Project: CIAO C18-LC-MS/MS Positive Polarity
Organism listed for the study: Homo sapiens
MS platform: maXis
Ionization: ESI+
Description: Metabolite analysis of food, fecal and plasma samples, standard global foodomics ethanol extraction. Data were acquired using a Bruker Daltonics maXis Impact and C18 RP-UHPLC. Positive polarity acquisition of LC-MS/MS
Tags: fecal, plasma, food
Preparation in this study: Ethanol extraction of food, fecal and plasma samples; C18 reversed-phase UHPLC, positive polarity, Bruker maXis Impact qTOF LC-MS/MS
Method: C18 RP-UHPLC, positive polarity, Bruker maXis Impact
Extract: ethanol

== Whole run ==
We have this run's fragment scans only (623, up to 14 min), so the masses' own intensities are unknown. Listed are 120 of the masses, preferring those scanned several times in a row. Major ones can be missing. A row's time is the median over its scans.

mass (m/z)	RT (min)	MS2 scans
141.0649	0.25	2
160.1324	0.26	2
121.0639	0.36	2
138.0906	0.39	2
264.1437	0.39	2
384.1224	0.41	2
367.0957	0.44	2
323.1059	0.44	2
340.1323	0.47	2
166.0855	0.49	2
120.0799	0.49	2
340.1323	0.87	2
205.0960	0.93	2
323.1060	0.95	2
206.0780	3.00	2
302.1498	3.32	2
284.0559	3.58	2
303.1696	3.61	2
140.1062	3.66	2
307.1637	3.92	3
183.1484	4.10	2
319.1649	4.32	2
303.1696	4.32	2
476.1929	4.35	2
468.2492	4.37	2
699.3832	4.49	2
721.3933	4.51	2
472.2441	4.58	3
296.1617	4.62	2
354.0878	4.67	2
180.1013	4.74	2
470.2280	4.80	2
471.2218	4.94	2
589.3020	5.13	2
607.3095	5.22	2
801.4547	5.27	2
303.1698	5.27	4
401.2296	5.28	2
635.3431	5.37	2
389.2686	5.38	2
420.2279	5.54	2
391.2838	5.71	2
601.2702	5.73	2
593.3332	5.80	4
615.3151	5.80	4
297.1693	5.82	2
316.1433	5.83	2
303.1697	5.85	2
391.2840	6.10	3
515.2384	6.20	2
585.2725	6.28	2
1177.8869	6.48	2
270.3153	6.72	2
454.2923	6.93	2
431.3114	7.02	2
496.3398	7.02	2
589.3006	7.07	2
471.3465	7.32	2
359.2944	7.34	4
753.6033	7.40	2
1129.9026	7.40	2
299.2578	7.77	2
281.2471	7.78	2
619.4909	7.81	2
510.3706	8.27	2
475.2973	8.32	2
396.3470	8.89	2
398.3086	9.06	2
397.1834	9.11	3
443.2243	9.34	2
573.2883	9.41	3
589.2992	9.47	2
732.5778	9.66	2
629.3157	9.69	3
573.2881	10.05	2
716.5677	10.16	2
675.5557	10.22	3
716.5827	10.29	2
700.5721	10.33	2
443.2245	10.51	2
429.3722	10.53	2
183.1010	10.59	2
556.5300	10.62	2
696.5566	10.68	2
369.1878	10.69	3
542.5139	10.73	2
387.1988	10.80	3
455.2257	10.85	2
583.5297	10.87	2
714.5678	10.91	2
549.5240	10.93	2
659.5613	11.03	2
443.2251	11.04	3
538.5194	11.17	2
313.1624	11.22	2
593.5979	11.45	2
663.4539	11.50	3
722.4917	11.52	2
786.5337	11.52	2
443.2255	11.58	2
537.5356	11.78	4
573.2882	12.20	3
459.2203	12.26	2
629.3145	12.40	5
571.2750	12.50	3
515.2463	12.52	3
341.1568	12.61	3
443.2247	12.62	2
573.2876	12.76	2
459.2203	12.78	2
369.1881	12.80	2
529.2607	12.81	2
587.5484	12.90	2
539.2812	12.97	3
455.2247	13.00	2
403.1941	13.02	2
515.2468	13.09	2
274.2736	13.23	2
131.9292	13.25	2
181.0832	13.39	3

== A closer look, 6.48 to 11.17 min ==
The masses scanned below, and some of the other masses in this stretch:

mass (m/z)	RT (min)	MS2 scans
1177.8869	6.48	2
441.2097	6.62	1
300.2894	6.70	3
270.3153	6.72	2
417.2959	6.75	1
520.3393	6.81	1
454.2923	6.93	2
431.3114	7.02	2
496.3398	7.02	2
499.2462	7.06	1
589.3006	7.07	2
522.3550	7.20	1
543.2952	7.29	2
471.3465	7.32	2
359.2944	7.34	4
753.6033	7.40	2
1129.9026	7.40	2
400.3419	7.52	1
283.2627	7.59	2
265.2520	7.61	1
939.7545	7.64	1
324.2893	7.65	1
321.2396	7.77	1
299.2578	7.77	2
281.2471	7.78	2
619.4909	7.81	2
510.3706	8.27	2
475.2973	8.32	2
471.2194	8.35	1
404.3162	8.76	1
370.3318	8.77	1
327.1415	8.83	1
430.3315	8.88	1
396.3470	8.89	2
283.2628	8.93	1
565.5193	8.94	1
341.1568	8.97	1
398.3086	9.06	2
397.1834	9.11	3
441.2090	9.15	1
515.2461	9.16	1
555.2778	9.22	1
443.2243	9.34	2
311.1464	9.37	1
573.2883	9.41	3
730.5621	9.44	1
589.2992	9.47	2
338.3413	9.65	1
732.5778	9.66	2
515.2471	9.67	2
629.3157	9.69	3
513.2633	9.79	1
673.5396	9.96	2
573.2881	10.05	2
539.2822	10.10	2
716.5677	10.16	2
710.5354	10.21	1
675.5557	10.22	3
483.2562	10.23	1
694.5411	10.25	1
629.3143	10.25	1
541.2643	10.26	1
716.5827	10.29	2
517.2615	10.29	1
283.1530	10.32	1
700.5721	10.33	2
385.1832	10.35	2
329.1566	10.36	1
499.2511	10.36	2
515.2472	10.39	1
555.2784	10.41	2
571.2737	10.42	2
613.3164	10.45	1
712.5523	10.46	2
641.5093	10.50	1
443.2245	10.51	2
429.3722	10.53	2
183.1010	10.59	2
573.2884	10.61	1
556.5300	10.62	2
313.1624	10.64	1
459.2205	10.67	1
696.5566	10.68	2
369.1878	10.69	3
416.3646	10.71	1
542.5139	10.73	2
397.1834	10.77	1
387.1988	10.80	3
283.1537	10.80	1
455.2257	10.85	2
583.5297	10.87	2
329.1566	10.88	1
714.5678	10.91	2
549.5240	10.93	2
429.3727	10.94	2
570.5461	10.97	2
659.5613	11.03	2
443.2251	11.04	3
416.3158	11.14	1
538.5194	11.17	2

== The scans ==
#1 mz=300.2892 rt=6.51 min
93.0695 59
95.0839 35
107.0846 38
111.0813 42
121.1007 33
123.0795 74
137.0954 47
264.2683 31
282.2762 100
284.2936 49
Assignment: The ion is C18H38NO2+.

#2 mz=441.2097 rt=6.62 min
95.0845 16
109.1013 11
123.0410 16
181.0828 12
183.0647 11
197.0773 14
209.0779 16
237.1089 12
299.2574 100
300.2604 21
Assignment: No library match. No confident formula. By mass alone: 95.0845 C7H11+.

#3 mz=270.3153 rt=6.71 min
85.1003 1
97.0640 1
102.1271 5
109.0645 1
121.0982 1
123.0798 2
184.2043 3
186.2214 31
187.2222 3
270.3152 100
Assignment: The ion is C18H40N+. A better scan would help confirm this. (p = 0.97).
Annotated peaks:
  102.1271 = C6H16N+
  184.2043 = C12H26N+ (C6H14 lost)
  186.2214 = C12H28N+ (C6H12 lost)
  270.3152 = C18H40N+ precursor

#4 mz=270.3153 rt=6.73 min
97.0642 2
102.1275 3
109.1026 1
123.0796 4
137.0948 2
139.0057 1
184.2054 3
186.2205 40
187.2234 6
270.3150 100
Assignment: The ion is C18H40N+. A better scan would help confirm this. (p = 0.97).
Annotated peaks:
  102.1275 = C6H16N+
  184.2054 = C12H26N+ (C6H14 lost)
  186.2205 = C12H28N+ (C6H12 lost)
  270.3150 = C18H40N+ precursor

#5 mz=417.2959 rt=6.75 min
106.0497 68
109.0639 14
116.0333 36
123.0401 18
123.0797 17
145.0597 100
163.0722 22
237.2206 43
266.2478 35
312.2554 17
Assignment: Likely formula C21H40N2O6 ([M+H]+, ion C21H41N2O6+). A better scan would help confirm this. (p = 0.90).
Candidates for C21H40N2O6 [M+H]+, with the chance of each:
  CCCCCCCCCCCCCC(O)CC(=O)NCC(=O)NC(CO)C(=O)O (in silico) 0.10
  CC(C)CCCCCCCCCCC(O)CC(=O)NCC(=O)NC(CO)C(=O)O (in silico) 0.06
  not listed 0.84
Annotated peaks:
  106.0497 = C3H8NO3+
  109.0639 = C7H9O+
  116.0333 = C4H6NO3+
  145.0597 = C5H9N2O3+
  237.2206 = C16H29O+

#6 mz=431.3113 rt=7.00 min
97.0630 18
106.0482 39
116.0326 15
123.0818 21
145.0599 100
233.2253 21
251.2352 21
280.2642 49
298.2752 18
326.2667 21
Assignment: Likely formula C22H42N2O6 ([M+H]+, ion C22H43N2O6+). (p = 0.93). Class: Carboxylic acids and derivatives. A better scan would help confirm this.
Candidates for C22H42N2O6 [M+H]+, with the chance of each:
  N-3-hydroxy-13-methyl-hexadecanoyl glycyl-serine, CC(C)CCCCCCCCCCCC(O)CC(=O)NCC(=O)NC(CO)C(=O)O 0.27
  CCCC(C)CCCCCCCCCC(O)CC(=O)NCC(=O)NC(CO)C(=O)O 0.04
  not listed 0.69
Annotated peaks:
  106.0482 = C3H8NO3+
  116.0326 = C4H6NO3+
  145.0599 = C5H9N2O3+
  233.2253 = C17H29+
  251.2352 = C17H31O+
  326.2667 = C19H36NO3+

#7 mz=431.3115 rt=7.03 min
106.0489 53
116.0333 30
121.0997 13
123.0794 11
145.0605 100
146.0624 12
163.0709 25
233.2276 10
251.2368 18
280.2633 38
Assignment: Tentatively N-3-hydroxy-13-methyl-hexadecanoyl glycyl-serine, CC(C)CCCCCCCCCCCC(O)CC(=O)NCC(=O)NC(CO)C(=O)O or a related isomer (C22H42N2O6, [M+H]+). (p = 0.62).
Annotated peaks:
  106.0489 = C3H8NO3+
  116.0333 = C4H6NO3+
  121.0997 = C9H13+
  145.0605 = C5H9N2O3+
  163.0709 = C5H11N2O4+

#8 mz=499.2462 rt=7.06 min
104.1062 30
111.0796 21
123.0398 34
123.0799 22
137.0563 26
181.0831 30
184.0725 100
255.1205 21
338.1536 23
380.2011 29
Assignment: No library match. No confident formula. By mass alone: 111.0796 C7H11O+, 104.1062 C5H14NO+.

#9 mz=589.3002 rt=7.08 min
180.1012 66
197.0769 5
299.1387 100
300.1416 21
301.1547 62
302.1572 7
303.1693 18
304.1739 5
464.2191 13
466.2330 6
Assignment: Tentatively C=CC1=C(C)C(Cc2[nH]c(Cc3[nH]c(C=C4NC(=O)C(C)=C4CC)c(C)c3CCC(=O)O)c(CCC(=O)O)c2C)NC1=O or a related isomer (C33H40N4O6, [M+H]+). (p = 0.51).
Annotated peaks:
  180.1012 = C10H14NO2+
  299.1387 = C20H17N3+•
  301.1547 = C20H19N3+•
  303.1693 = C17H23N2O3+
  464.2191 = C31H30NO3+

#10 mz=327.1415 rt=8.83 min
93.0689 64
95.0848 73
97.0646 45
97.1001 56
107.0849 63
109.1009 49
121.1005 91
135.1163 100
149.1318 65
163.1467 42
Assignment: Ion formula probably C14H24NaO7+. This spectrum alone may not be enough to confirm it. (p = 0.69).
Annotated peaks:
  93.0689 = C7H9+
  95.0848 = C7H11+
  97.0646 = C6H9O+
  97.1001 = C7H13+
  107.0849 = C8H11+
  109.1009 = C8H13+
  121.1005 = C9H13+
  135.1163 = C10H15+
  149.1318 = C11H17+
  163.1467 = C12H19+

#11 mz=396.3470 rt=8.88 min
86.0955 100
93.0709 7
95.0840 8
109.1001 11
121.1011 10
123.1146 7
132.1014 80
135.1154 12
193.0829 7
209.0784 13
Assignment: [M+H]+ of FA 18:1 amide of leucine, C24H45NO3. (p = 0.90).
Annotated peaks:
  86.0955 = C5H12N+
  95.0840 = C7H11+
  109.1001 = C8H13+
  121.1011 = C9H13+
  132.1014 = C6H14NO2+
  135.1154 = C10H15+

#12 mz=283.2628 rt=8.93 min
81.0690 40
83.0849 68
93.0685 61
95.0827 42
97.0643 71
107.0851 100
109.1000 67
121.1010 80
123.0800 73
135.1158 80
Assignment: Likely formula C18H34O2 ([M+H]+, ion C18H35O2+). (p = 0.81).
Annotated peaks:
  81.0690 = C6H9+
  83.0849 = C6H11+
  93.0685 = C7H9+
  97.0643 = C6H9O+
  107.0851 = C8H11+
  109.1000 = C8H13+
  121.1010 = C9H13+
  135.1158 = C10H15+

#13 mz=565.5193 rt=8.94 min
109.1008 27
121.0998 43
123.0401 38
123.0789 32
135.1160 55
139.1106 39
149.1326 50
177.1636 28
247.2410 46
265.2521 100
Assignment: Ion formula probably C36H69O4+.

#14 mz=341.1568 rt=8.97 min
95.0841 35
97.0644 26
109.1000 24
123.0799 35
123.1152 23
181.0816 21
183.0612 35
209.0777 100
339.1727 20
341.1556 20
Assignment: Ion formula probably C15H26NaO7+. This spectrum alone may not be enough to confirm it. (p = 0.67).
Annotated peaks:
  95.0841 = C7H11+
  97.0644 = C6H9O+
  109.1000 = C8H13+
  123.1152 = C9H15+
  183.0612 = C7H12NaO4+
  341.1556 = C15H26NaO7+ precursor

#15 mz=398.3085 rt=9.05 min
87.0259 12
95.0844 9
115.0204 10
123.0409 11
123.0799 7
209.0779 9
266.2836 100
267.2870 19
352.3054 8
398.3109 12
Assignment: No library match. Candidate ion formulas, none certain: C23H44NO2S+, score 0.15. By mass alone: 95.0844 C7H11+.

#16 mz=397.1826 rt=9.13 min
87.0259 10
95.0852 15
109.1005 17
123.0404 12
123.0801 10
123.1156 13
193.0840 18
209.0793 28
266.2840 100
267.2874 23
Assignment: Ion formula probably C18H30NaO8+. A better scan would help confirm this. Much of the strong signal is not assigned to this ion.

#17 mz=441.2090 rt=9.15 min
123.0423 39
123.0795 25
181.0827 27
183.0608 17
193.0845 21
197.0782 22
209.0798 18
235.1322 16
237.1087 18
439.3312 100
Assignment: Likely formula C20H34O9 ([M+Na]+, ion C20H34NaO9+). A better scan would help confirm this. (p = 0.74).
Annotated peaks:
  183.0608 = C7H12NaO4+
  193.0845 = C11H13O3+
  235.1322 = C14H19O3+
  237.1087 = C11H18NaO4+

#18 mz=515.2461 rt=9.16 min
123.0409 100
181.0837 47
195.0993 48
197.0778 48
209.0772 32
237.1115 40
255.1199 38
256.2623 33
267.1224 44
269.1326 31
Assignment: Ion formula probably C21H35N6O9+. This spectrum alone may not be enough to confirm it. (p = 0.78).
Annotated peaks:
  267.1224 = C15H15N4O+
  269.1326 = C9H21N2O7+

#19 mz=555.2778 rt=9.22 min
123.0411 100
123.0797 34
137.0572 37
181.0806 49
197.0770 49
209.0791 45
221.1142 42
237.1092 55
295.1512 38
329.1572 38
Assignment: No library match. No confident formula.

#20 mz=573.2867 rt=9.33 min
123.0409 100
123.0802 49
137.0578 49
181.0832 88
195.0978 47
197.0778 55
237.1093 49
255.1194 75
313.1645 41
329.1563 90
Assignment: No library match. No confident formula.

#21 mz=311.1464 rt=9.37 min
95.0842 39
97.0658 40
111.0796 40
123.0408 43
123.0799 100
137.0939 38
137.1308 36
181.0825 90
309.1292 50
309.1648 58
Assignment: Ion formula probably C14H24NaO6+. This spectrum alone may not be enough to confirm it. (p = 0.68).
Annotated peaks:
  95.0842 = C7H11+
  111.0796 = C7H11O+
  137.1308 = C10H17+

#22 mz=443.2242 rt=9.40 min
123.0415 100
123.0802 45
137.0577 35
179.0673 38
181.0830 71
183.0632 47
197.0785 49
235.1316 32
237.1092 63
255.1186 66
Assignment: Likely formula C20H36O9 ([M+Na]+, ion C20H36NaO9+). (p = 0.71).
Annotated peaks:
  179.0673 = C8H12NaO3+
  183.0632 = C9H11O4+
  235.1316 = C14H19O3+
  237.1092 = C11H18NaO4+

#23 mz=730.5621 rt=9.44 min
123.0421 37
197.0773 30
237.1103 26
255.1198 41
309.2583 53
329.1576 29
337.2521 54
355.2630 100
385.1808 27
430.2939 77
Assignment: The ion is C44H76NO7+. A better scan would help confirm this.

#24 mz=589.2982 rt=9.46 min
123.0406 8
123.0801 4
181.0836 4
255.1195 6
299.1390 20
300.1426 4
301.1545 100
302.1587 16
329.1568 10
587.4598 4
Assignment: Ion formula probably C33H41N4O6+. A better scan would help confirm this. (p = 0.70).
Candidates for C33H40N4O6 [M+H]+, with the chance of each:
  CCC1=C(C)C(=Cc2[nH]c(Cc3[nH]c(C=C4NC(=O)C(CC)=C4C)c(C)c3CCC(=O)O)c(CCC(=O)O)c2C)NC1=O 0.16
  CCC1=C(C)C(=Cc2[nH]c(Cc3[nH]c(C=C4NC(=O)C(C)=C4CC)c(C)c3CCC(=O)O)c(CCC(=O)O)c2C)NC1=O 0.12
  CCC1=C(C)C(=O)N=C1Cc1[nH]c(Cc2[nH]c(CC3=NC(=O)C(C)=C3CC)c(C)c2CCC(=O)O)c(CCC(=O)O)c1C 0.04
  not listed 0.68
Annotated peaks:
  299.1390 = C20H17N3+•
  301.1545 = C20H19N3+•

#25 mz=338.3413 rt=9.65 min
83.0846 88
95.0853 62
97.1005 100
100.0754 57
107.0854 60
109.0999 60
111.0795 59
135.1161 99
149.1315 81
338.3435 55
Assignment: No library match. Candidate ion formulas, none certain: C22H44NO+, score 0.85. If right, neutral C22H43NO, [M+H]+. Assuming C22H44NO+: fragment formulas: 149.1315 C11H17+, 135.1161 C10H15+, 111.0795 C7H11O+, 109.0999 C8H13+, 107.0854 C8H11+, 100.0754 C5H10NO+, 97.1005 C7H13+, 95.0853 C7H11+, 83.0846 C6H11+.

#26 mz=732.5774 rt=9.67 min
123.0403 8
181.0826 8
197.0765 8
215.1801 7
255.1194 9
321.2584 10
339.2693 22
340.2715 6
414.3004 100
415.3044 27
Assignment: Ion formula probably C44H78NO7+. A better scan would help confirm this.

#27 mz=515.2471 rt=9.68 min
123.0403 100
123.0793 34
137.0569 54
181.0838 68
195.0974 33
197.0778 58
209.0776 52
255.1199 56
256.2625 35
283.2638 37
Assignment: Ion formula probably C21H35N6O9+. This spectrum alone may not be enough to confirm it. (p = 0.71).
Annotated peaks:
  195.0974 = C7H11N6O+

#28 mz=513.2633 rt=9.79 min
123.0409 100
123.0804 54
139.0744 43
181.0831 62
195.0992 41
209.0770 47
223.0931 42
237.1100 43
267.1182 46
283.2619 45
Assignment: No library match. No confident formula.

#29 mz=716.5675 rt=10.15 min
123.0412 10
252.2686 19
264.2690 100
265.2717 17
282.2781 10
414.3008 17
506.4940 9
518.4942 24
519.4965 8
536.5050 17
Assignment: The ion is C40H78NO9+. A better scan would help confirm this.

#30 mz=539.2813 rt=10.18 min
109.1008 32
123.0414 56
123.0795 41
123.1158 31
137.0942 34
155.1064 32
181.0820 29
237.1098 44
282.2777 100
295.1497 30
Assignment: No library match. No confident formula. By mass alone: 123.1158 C9H15+, 109.1008 C8H13+.

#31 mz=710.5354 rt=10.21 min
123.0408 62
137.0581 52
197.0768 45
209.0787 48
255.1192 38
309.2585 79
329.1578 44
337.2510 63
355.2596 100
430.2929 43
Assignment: Likely formula C44H71NO6 ([M+H]+, ion C44H72NO6+). A better scan would help confirm this. (p = 0.90).
Candidates for C44H71NO6 [M+H]+, with the chance of each:
  CCCCCC=CCC=CCCCCCCCC(=O)OC1CCC2(C)C(CCC3C2CC(=O)C2(C)C(C(C)CCC(=O)NCC(=O)O)CCC32)C1 (in silico) 0.17
  not listed 0.83
Annotated peaks:
  337.2510 = C24H33O+
  355.2596 = C24H35O2+
  430.2929 = C26H40NO4+

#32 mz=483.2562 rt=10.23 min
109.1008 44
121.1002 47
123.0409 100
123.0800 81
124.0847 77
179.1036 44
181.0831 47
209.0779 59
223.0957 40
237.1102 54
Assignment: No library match. Candidate ion formulas, none certain: C23H40NaO9+, score 0.13. By mass alone: 121.1002 C9H13+, 109.1008 C8H13+.

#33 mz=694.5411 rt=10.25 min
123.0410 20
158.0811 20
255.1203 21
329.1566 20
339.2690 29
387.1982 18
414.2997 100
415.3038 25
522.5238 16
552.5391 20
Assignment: Ion formula probably C44H72NO5+. Another ion of the same compound would help confirm this.

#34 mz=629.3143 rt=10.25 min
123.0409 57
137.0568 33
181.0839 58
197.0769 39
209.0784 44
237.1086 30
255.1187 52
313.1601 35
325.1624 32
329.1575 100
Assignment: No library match. No confident formula.

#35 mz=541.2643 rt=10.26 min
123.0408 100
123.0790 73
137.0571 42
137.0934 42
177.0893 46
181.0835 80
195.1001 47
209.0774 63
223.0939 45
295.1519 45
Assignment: Ion formula probably C27H41O11+. This spectrum alone may not be enough to confirm it.

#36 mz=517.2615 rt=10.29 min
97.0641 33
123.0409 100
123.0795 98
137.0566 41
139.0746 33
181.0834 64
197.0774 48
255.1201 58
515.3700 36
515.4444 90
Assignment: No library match. No confident formula. By mass alone: 97.0641 C6H9O+.

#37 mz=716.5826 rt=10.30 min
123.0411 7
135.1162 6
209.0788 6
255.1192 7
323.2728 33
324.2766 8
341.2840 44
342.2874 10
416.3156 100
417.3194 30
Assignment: Ion formula probably C44H78NO6+. A better scan would help confirm this.

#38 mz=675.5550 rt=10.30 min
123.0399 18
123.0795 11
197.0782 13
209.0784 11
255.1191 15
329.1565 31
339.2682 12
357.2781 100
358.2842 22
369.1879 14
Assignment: Ion formula probably C42H75O6+. A better scan would help confirm this.

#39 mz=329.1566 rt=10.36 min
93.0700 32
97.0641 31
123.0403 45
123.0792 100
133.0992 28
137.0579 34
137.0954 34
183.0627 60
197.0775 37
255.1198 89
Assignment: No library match. No confident formula. By mass alone: 137.0954 C9H13O+, 97.0641 C6H9O+, 93.0700 C7H9+.

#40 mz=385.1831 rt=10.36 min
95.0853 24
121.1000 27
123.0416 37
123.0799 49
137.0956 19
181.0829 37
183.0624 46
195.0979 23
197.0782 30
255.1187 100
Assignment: Ion formula probably C17H30NaO8+. A better scan would help confirm this. (p = 0.72).
Annotated peaks:
  95.0853 = C7H11+
  121.1000 = C9H13+
  137.0956 = C9H13O+
  183.0624 = C7H12NaO4+
  195.0979 = C9H16NaO3+

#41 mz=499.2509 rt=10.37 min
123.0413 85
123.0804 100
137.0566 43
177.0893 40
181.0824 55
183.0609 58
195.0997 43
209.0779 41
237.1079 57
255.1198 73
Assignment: Ion formula probably C23H40NaO10+. (p = 0.56).
Annotated peaks:
  177.0893 = C11H13O2+
  183.0609 = C7H12NaO4+
  195.0997 = C11H15O3+
  237.1079 = C11H18NaO4+

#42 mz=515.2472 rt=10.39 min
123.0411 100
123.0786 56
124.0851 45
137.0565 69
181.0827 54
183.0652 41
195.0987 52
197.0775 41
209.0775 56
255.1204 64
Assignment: Ion formula probably C21H35N6O9+. This spectrum alone may not be enough to confirm it. (p = 0.76).
Annotated peaks:
  183.0652 = C10H7N4+
  195.0987 = C9H13N3O2+•

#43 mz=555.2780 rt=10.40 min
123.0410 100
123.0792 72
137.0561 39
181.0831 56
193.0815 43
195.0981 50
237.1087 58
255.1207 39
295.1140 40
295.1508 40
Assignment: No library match. Candidate ion formulas, none certain: C26H44NaO11+, score 0.11.

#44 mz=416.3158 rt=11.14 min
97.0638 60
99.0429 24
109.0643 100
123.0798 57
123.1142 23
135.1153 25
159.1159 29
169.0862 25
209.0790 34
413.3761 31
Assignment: Likely formula C26H41NO3 ([M+H]+, ion C26H42NO3+). (p = 0.79).
Candidates for C26H41NO3 [M+H]+, with the chance of each:
  CC(C)C(N)C(=O)OC(C)C1CCC2C3CCC4=CC(=O)CCC4(C)C3CCC12C 0.34
  CCCCCNC(=O)OC1CCC2C3C(C)CC4=CC(=O)CCC4(C)C3CCC12C 0.04
  not listed 0.62
Annotated peaks:
  97.0638 = C6H9O+
  99.0429 = C5H7O2+
  109.0643 = C7H9O+
  135.1153 = C10H15+
  159.1159 = C12H15+

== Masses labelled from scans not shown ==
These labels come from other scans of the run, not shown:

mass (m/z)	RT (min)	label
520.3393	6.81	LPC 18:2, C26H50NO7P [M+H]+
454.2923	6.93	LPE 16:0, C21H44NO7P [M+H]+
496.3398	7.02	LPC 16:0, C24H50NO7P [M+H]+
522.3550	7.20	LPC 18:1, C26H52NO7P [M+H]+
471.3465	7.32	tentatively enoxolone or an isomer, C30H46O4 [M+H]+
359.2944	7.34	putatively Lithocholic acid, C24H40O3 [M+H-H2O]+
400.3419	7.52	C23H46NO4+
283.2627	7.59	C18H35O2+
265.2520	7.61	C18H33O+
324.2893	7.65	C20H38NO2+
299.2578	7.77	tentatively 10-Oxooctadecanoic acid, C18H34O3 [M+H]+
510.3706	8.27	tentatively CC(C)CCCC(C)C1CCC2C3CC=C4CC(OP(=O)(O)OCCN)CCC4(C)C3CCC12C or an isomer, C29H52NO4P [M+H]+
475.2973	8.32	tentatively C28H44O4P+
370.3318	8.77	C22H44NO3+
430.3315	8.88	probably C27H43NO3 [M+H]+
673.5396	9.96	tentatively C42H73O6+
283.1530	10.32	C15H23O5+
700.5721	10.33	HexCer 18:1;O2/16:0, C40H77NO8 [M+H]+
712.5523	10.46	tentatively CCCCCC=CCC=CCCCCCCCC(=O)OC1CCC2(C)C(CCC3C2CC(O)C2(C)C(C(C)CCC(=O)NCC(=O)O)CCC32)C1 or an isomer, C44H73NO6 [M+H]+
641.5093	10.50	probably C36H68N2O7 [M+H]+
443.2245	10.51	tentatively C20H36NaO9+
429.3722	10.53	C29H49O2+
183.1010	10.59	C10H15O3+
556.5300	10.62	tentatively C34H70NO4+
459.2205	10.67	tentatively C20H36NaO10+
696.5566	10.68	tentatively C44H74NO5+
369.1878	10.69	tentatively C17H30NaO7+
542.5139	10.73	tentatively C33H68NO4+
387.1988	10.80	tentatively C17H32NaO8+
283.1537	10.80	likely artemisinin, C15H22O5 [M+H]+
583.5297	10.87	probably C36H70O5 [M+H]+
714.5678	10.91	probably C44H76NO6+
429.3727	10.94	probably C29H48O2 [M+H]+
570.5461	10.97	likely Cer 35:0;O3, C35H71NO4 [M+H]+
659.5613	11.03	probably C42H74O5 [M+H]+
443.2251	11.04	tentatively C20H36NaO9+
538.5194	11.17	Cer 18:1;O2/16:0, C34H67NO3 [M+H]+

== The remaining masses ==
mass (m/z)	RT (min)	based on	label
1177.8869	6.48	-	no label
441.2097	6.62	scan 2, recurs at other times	no label (perhaps background, or a peak's tail)
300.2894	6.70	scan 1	probably C18H38NO2+
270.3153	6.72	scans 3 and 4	probably C18H40N+
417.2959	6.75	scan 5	probably C21H40N2O6 [M+H]+
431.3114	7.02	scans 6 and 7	tentatively N-3-hydroxy-13-methyl-hexadecanoyl glycyl-serine or an isomer, C22H42N2O6 [M+H]+
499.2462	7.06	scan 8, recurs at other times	no label (perhaps background, or a peak's tail)
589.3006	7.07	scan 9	tentatively C=CC1=C(C)C(Cc2[nH]c(Cc3[nH]c(C=C4NC(=O)C(C)=C4CC)c(C)c3CCC(=O)O)c(CCC(=O)O)c2C)NC1=O or an isomer, C33H40N4O6 [M+H]+
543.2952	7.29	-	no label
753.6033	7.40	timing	probably [2M+H]+ of the molecule that gives 359.2944 (putatively Lithocholic acid)
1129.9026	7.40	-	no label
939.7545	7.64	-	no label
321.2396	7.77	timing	probably [M+Na]+ of the molecule that gives 299.2578 (tentatively 10-Oxooctadecanoic acid)
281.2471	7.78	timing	probably [M+H-H2O]+ of the molecule that gives 299.2578 (tentatively 10-Oxooctadecanoic acid)
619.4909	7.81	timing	probably [2M+Na]+ of the molecule that gives 299.2578 (tentatively 10-Oxooctadecanoic acid)
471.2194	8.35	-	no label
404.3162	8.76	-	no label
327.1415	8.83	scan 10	tentatively C14H24NaO7+
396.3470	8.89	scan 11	FA 18:1 amide of leucine, C24H45NO3 [M+H]+
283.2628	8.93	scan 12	probably C18H34O2 [M+H]+
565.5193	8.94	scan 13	tentatively C36H69O4+
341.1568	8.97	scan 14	tentatively C15H26NaO7+
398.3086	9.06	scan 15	no label
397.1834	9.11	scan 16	tentatively C18H30NaO8+ (the spectrum may be mixed)
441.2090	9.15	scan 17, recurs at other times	probably C20H34O9 [M+Na]+ (perhaps background, or a peak's tail)
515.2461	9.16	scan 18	tentatively C21H35N6O9+
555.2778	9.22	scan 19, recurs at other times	no label (perhaps background, or a peak's tail)
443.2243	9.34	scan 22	probably C20H36O9 [M+Na]+
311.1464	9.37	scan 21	tentatively C14H24NaO6+
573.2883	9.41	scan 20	no label
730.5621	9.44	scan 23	probably C44H76NO7+
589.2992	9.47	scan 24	tentatively C33H41N4O6+
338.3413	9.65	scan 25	no label
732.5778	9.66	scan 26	tentatively C44H78NO7+
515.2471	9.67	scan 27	tentatively C21H35N6O9+
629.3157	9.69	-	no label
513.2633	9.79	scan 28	no label
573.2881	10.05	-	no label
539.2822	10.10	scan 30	no label
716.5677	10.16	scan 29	probably C40H78NO9+
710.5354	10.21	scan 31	probably C44H71NO6 [M+H]+
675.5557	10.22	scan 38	tentatively C42H75O6+
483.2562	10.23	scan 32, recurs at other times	no label (perhaps background, or a peak's tail)
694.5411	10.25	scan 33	tentatively C44H72NO5+
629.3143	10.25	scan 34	no label
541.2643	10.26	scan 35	tentatively C27H41O11+
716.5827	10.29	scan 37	tentatively C44H78NO6+
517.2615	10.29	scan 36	no label
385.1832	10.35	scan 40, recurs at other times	tentatively C17H30NaO8+ (perhaps background, or a peak's tail)
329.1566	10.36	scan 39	no label
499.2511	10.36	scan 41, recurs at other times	tentatively C23H40NaO10+ (perhaps background, or a peak's tail)
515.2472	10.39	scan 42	tentatively C21H35N6O9+
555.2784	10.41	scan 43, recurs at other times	no label (perhaps background, or a peak's tail)
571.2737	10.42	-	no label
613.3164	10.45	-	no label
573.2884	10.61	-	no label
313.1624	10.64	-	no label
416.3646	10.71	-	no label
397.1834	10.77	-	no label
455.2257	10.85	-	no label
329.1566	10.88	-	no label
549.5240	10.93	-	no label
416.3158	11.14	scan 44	probably C26H41NO3 [M+H]+

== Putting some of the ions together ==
- At 7.34 min, 2 masses probably come from one molecule, putatively Lithocholic acid (C24H40O3): 359.2944 [M+H-H2O]+ and 753.6033 [2M+H]+.
- At 7.77 min, 4 masses probably come from one molecule, tentatively 10-Oxooctadecanoic acid (C18H34O3): 299.2578 [M+H]+, 321.2396 [M+Na]+, 281.2471 [M+H-H2O]+ and 619.4909 [2M+Na]+.